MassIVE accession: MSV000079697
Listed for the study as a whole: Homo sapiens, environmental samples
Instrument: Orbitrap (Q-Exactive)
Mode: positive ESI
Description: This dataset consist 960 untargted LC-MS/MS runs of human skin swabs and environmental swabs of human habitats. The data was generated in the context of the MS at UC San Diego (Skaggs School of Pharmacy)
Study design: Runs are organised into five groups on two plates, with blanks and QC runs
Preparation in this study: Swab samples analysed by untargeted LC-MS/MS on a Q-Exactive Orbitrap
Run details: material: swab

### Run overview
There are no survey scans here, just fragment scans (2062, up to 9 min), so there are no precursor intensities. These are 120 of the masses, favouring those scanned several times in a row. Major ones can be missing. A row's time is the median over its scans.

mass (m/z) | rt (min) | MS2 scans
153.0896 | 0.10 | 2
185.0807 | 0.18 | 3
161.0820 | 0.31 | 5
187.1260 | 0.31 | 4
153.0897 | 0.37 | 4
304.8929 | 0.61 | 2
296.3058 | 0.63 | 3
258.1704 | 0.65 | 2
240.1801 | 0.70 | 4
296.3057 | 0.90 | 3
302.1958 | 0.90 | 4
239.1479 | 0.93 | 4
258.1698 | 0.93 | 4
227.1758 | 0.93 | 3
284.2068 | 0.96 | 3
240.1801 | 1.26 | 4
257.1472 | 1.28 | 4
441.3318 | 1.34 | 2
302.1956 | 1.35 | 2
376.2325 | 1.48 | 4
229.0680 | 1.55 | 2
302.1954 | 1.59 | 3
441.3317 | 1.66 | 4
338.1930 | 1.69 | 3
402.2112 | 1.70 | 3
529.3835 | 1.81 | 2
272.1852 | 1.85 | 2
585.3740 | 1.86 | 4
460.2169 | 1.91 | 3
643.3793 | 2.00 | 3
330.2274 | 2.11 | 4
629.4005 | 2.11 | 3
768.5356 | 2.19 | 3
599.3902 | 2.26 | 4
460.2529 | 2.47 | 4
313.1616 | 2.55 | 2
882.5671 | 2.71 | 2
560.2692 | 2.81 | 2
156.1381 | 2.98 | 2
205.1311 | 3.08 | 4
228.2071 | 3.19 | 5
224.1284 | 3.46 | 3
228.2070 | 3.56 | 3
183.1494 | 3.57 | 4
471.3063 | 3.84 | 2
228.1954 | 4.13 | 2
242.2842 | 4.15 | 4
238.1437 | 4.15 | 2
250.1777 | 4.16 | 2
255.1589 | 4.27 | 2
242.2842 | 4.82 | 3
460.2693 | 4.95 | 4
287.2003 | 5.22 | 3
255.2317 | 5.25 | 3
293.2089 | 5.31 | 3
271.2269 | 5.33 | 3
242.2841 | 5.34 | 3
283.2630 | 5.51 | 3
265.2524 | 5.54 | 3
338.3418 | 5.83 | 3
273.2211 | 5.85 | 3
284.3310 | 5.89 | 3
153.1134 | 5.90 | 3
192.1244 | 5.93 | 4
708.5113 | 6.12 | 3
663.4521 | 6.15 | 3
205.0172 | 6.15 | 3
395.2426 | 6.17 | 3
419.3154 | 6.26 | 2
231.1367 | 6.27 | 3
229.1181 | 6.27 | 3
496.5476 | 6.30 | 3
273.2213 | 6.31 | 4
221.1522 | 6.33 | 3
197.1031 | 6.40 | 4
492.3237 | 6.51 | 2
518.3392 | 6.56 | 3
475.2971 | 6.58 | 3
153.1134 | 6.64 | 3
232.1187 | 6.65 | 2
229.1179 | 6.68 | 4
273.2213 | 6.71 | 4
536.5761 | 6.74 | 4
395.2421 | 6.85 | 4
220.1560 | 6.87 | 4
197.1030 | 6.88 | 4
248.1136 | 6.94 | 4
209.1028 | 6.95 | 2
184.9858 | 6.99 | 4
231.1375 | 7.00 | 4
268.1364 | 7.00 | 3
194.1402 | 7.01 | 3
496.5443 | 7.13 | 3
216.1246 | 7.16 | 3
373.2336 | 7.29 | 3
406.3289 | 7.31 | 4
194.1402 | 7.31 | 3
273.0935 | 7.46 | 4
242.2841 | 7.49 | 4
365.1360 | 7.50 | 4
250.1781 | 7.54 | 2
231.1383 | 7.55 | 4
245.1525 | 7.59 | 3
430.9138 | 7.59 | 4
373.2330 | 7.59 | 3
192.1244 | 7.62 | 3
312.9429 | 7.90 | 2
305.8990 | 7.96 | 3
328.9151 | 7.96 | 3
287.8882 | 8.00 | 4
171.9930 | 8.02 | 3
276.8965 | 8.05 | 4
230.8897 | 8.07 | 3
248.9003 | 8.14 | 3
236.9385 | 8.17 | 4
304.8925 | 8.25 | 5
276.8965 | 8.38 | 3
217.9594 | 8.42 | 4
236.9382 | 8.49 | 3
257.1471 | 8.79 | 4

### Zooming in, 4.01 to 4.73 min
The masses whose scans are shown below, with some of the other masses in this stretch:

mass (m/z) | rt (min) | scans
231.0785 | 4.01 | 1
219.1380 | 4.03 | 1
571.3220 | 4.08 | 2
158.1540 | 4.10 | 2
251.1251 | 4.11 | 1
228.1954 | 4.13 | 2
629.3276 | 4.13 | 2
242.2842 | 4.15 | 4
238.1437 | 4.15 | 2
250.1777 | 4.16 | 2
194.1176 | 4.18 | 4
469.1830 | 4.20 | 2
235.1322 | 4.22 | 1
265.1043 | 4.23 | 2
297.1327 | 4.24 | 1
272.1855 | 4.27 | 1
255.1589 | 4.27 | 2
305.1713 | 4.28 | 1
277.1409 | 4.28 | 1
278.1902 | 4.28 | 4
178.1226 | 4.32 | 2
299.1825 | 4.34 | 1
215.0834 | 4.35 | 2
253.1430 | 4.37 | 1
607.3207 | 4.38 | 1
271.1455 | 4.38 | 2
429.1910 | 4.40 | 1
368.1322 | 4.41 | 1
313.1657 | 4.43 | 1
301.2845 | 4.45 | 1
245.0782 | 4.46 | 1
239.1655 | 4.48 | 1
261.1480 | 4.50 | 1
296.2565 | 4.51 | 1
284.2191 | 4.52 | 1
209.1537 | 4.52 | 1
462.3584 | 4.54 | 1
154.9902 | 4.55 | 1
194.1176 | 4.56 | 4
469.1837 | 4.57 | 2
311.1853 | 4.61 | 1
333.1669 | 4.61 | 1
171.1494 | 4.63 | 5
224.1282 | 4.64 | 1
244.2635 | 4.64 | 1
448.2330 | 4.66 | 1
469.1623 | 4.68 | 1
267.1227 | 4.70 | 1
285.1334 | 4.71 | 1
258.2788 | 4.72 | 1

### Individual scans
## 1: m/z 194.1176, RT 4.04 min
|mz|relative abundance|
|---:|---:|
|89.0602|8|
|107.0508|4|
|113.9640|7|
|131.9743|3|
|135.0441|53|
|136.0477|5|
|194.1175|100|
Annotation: Composition C11H16NO2+; not identified further. Confidence 0.99.
Peaks:
194.1175 C11H16NO2+ (precursor)
135.0441 C8H7O2+ (loss of C3H9N)

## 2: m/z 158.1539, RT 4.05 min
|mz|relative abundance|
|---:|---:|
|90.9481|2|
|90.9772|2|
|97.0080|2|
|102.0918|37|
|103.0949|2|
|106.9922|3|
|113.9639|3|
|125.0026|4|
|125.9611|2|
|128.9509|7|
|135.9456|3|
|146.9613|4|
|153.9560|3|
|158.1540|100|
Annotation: C9H20NO+; most likely C9H19NO as [M+H]+. No structure assigned. Confidence 0.97.
Peaks:
158.1540 C9H20NO+ (precursor)
102.0918 C5H12NO+ (loss of C4H8)

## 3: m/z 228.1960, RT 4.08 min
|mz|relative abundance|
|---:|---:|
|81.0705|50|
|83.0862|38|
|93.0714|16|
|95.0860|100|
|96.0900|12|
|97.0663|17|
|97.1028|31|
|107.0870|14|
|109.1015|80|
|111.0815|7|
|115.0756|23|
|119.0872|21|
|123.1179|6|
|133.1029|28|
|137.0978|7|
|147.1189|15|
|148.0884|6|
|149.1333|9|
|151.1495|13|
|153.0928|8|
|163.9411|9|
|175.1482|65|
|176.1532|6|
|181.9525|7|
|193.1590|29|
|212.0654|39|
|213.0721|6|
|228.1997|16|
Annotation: Composition C13H26NO2+; not identified further. Confidence 1.00. Likely class: Fatty Acyls.
Peaks:
193.1590 C13H21O+ (loss of H2O + NH3)
175.1482 C13H19+ (loss of 2 H2O + NH3)
151.1495 C11H19+ (loss of C2H7NO2)
149.1333 C11H17+
123.1179 C9H15+ (loss of C4H11NO2)
115.0756 C6H11O2+ (loss of C7H15N)
111.0815 C7H11O+ (loss of C6H15NO)
109.1015 C8H13+ (loss of C5H13NO2)
95.0860 C7H11+ (loss of C6H15NO2)
83.0862 C6H11+ (loss of C7H15NO2)
81.0705 C6H9+ (loss of C7H17NO2)

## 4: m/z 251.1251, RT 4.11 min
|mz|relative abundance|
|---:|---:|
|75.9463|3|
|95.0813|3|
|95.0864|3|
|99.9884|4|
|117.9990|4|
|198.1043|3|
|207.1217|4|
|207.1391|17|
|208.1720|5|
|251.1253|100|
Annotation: Composition C12H20NaO4+; not identified further. This ion alone may not settle the call.

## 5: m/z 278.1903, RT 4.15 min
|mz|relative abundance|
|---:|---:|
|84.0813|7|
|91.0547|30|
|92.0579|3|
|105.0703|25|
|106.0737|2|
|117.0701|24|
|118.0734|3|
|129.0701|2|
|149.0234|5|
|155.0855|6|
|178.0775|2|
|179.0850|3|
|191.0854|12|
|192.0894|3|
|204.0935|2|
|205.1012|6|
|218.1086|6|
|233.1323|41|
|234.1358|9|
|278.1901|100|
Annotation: Composition C20H24N+; not identified further. Confidence 1.00. Likely class: Dibenzocycloheptenes.
Peaks:
278.1901 C20H24N+ (precursor)
233.1323 C18H17+ (loss of C2H7N)
205.1012 C16H13+ (loss of C4H11N)
191.0854 C15H11+ (loss of C5H13N)
155.0855 C12H11+ (loss of C8H13N)
129.0701 C10H9+ (loss of C10H15N)
117.0701 C9H9+ (loss of C11H15N)
105.0703 C8H9+ (loss of C12H15N)
91.0547 C7H7+ (loss of C13H17N)
84.0813 C5H10N+ (loss of C15H14)

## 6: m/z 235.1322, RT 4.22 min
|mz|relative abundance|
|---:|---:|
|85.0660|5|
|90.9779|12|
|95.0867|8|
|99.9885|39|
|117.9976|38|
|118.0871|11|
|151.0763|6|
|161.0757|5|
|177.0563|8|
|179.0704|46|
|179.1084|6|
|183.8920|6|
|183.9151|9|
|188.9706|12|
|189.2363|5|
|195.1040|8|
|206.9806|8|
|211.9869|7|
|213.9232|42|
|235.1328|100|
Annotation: Best ion formula, uncertain: C14H19O3+.

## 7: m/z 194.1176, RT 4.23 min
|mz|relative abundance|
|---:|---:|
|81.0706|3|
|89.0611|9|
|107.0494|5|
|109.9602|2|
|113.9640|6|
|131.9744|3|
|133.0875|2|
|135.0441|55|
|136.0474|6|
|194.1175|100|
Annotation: Composition C11H16NO2+; not identified further. Confidence 0.99.
Peaks:
194.1175 C11H16NO2+ (precursor)
135.0441 C8H7O2+ (loss of C3H9N)
107.0494 C7H7O+ (loss of C4H9NO)
81.0706 C6H9+ (loss of C5H7NO2)

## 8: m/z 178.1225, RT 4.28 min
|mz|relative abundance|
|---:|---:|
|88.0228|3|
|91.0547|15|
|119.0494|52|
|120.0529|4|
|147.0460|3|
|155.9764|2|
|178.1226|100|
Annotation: Composition C11H16NO+; not identified further. Confidence 1.00.
Peaks:
178.1226 C11H16NO+ (precursor)
119.0494 C8H7O+ (loss of C3H9N)
91.0547 C7H7+ (loss of C4H9NO)

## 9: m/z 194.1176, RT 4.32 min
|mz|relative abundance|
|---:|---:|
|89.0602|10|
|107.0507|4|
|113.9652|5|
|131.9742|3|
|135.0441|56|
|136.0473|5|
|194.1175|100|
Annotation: Composition C11H16NO2+; not identified further. Confidence 0.99.
Peaks:
194.1175 C11H16NO2+ (precursor)
135.0441 C8H7O2+ (loss of C3H9N)

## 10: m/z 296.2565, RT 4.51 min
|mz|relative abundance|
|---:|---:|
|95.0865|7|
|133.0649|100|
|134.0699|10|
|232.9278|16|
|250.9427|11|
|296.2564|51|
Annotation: Best ion formula, uncertain: C16H35NNaO2+. This ion alone may not settle the call.

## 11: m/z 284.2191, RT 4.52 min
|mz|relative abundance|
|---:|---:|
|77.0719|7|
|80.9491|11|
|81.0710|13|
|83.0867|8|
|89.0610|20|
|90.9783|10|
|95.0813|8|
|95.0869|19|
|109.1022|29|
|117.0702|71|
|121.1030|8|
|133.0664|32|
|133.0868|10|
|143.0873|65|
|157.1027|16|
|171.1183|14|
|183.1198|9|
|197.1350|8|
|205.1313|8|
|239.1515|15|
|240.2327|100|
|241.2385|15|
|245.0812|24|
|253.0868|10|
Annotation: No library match. Formula: undetermined. Fragments with one fitting formula: 133.0868 C6H13O3+.

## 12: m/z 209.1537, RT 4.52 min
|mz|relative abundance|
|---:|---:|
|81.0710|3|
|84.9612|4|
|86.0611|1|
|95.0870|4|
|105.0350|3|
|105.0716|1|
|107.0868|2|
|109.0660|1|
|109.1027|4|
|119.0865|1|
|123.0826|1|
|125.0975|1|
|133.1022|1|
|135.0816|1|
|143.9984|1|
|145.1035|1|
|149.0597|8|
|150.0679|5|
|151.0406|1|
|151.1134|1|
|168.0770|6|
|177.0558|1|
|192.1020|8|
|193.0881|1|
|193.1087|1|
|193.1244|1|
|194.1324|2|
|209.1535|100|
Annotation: Composition C13H21O2+; not identified further. This scan alone may not settle the call.

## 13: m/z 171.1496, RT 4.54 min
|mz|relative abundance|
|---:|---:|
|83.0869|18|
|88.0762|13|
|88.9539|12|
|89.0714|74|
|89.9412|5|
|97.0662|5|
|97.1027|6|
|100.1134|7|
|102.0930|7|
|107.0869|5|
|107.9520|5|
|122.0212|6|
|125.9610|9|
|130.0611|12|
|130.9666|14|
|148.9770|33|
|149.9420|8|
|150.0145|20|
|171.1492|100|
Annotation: C9H19N2O+; most likely C9H18N2O as [M+H]+. No structure assigned.

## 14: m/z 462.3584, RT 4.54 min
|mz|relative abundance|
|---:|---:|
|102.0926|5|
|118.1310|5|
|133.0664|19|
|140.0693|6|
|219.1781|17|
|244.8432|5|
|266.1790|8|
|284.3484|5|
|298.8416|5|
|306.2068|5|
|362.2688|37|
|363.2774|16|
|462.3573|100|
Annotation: Composition C28H48NO4+; not identified further. This scan alone may not settle the call.

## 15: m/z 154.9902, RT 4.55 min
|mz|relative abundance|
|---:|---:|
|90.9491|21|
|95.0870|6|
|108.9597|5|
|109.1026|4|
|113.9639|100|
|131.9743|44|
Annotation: Reads as iron adduct ion (FeC4H7N2O+). Confidence 0.92.

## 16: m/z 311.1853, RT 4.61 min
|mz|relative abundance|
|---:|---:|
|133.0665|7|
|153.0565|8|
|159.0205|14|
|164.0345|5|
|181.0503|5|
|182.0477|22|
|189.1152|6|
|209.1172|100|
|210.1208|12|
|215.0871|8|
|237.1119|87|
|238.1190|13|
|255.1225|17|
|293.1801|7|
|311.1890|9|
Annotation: Best ion formula, uncertain: C17H27O5+.

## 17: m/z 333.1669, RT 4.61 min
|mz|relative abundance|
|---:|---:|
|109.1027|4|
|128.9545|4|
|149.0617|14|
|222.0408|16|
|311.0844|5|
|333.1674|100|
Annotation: Best ion formula, uncertain: C17H26NaO5+. This ion alone may not settle the call.

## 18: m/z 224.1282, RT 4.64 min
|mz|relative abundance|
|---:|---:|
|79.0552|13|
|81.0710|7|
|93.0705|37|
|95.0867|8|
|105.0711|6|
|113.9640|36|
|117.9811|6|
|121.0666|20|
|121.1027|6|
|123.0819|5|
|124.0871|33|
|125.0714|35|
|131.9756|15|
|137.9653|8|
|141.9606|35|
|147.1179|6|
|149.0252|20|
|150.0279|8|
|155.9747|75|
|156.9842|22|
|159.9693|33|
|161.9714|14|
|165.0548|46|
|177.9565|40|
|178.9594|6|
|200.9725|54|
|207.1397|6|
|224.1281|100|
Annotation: Best ion formula, uncertain: C12H18NO3+. This ion alone may not settle the call. Some main peaks are unassigned, so the spectrum may be mixed.

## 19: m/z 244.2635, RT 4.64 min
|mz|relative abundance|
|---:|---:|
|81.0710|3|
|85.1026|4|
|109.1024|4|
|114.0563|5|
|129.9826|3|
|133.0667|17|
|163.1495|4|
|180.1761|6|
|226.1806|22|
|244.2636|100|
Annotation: Best ion formula, uncertain: C15H34NO+. This scan alone may not settle the call.

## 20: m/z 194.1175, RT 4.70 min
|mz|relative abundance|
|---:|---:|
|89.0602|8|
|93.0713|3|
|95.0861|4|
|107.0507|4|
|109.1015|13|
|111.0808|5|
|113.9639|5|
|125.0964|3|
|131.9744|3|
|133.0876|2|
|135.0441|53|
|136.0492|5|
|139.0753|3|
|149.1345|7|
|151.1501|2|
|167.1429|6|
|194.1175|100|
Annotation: C11H16NO2+; most likely C11H16NO2 as [M]+. No structure assigned. Confidence 0.77.
Structure candidates for C11H16NO2 [M]+, most likely first:
(4-carboxyphenyl)methyl-trimethylazanium, C[N+](C)(C)Cc1ccc(C(=O)O)cc1: 0.46
other: 0.54
Peaks:
194.1175 C11H16NO2+ (precursor)
139.0753 C8H11O2+ (loss of C3H5N)
135.0441 C8H7O2+ (loss of C3H9N)
125.0964 C8H13O+ (loss of C3H3NO)
111.0808 C7H11O+ (loss of C4H5NO)
109.1015 C8H13+ (loss of C3H3NO2)
95.0861 C7H11+ (loss of C4H5NO2)

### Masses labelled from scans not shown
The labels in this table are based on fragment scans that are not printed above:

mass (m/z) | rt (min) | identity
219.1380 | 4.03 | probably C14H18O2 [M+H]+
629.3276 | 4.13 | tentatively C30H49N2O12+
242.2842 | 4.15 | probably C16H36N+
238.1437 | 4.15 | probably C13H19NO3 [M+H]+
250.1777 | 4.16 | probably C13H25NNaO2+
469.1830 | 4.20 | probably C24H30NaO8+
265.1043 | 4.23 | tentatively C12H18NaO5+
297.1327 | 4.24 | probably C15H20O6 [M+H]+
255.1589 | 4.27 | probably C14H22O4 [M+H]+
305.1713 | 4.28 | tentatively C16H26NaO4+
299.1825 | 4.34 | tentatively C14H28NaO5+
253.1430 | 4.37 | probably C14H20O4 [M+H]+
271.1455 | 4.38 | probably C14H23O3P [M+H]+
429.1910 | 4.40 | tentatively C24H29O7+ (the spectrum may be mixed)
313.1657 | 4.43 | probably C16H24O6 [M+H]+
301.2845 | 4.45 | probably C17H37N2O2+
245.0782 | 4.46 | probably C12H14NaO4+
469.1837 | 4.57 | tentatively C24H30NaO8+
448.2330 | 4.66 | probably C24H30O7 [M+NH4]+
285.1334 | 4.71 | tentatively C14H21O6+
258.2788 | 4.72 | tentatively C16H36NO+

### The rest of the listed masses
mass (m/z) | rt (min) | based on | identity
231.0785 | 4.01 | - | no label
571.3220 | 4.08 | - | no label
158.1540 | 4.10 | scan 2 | probably C9H19NO [M+H]+
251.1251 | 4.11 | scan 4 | probably C12H20NaO4+
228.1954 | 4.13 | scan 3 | C13H26NO2+
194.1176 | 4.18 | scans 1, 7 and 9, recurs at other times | C11H16NO2+ (perhaps background, or a peak's tail)
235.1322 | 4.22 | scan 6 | tentatively C14H19O3+
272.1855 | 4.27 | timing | probably [M+NH4]+ of the molecule that gives 255.1589 (C14H22O4)
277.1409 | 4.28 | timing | probably [M+Na]+ of the molecule that gives 255.1589 (C14H22O4)
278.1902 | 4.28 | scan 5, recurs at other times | C20H24N+ (perhaps background, or a peak's tail)
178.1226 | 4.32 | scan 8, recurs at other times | C11H16NO+ (perhaps background, or a peak's tail)
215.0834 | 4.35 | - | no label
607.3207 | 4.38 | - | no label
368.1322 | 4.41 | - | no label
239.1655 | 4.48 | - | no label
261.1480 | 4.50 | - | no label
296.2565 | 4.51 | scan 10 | tentatively C16H35NNaO2+
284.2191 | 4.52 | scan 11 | no label
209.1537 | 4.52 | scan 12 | probably C13H21O2+
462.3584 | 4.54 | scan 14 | probably C28H48NO4+
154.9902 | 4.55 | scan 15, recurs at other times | probably an iron adduct ion (perhaps background, or a peak's tail)
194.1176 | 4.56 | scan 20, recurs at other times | probably C11H16NO2 [M]+ (perhaps background, or a peak's tail)
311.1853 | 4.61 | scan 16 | tentatively C17H27O5+
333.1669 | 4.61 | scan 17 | tentatively C17H26NaO5+
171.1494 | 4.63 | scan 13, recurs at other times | probably C9H18N2O [M+H]+ (perhaps background, or a peak's tail)
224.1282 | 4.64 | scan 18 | tentatively C12H18NO3+ (the spectrum may be mixed)
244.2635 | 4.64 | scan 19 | tentatively C15H34NO+
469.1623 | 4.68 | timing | probably [M+K]+ of the molecule that gives 448.2330 (C24H30O7)
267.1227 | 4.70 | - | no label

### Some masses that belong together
- At 4.27 min, 3 masses probably come from one molecule, C14H22O4: 255.1589 [M+H]+, 277.1409 [M+Na]+ and 272.1855 [M+NH4]+.
- At 4.66 min, 2 masses probably come from one molecule, C24H30O7: 448.2330 [M+NH4]+ and 469.1623 [M+K]+.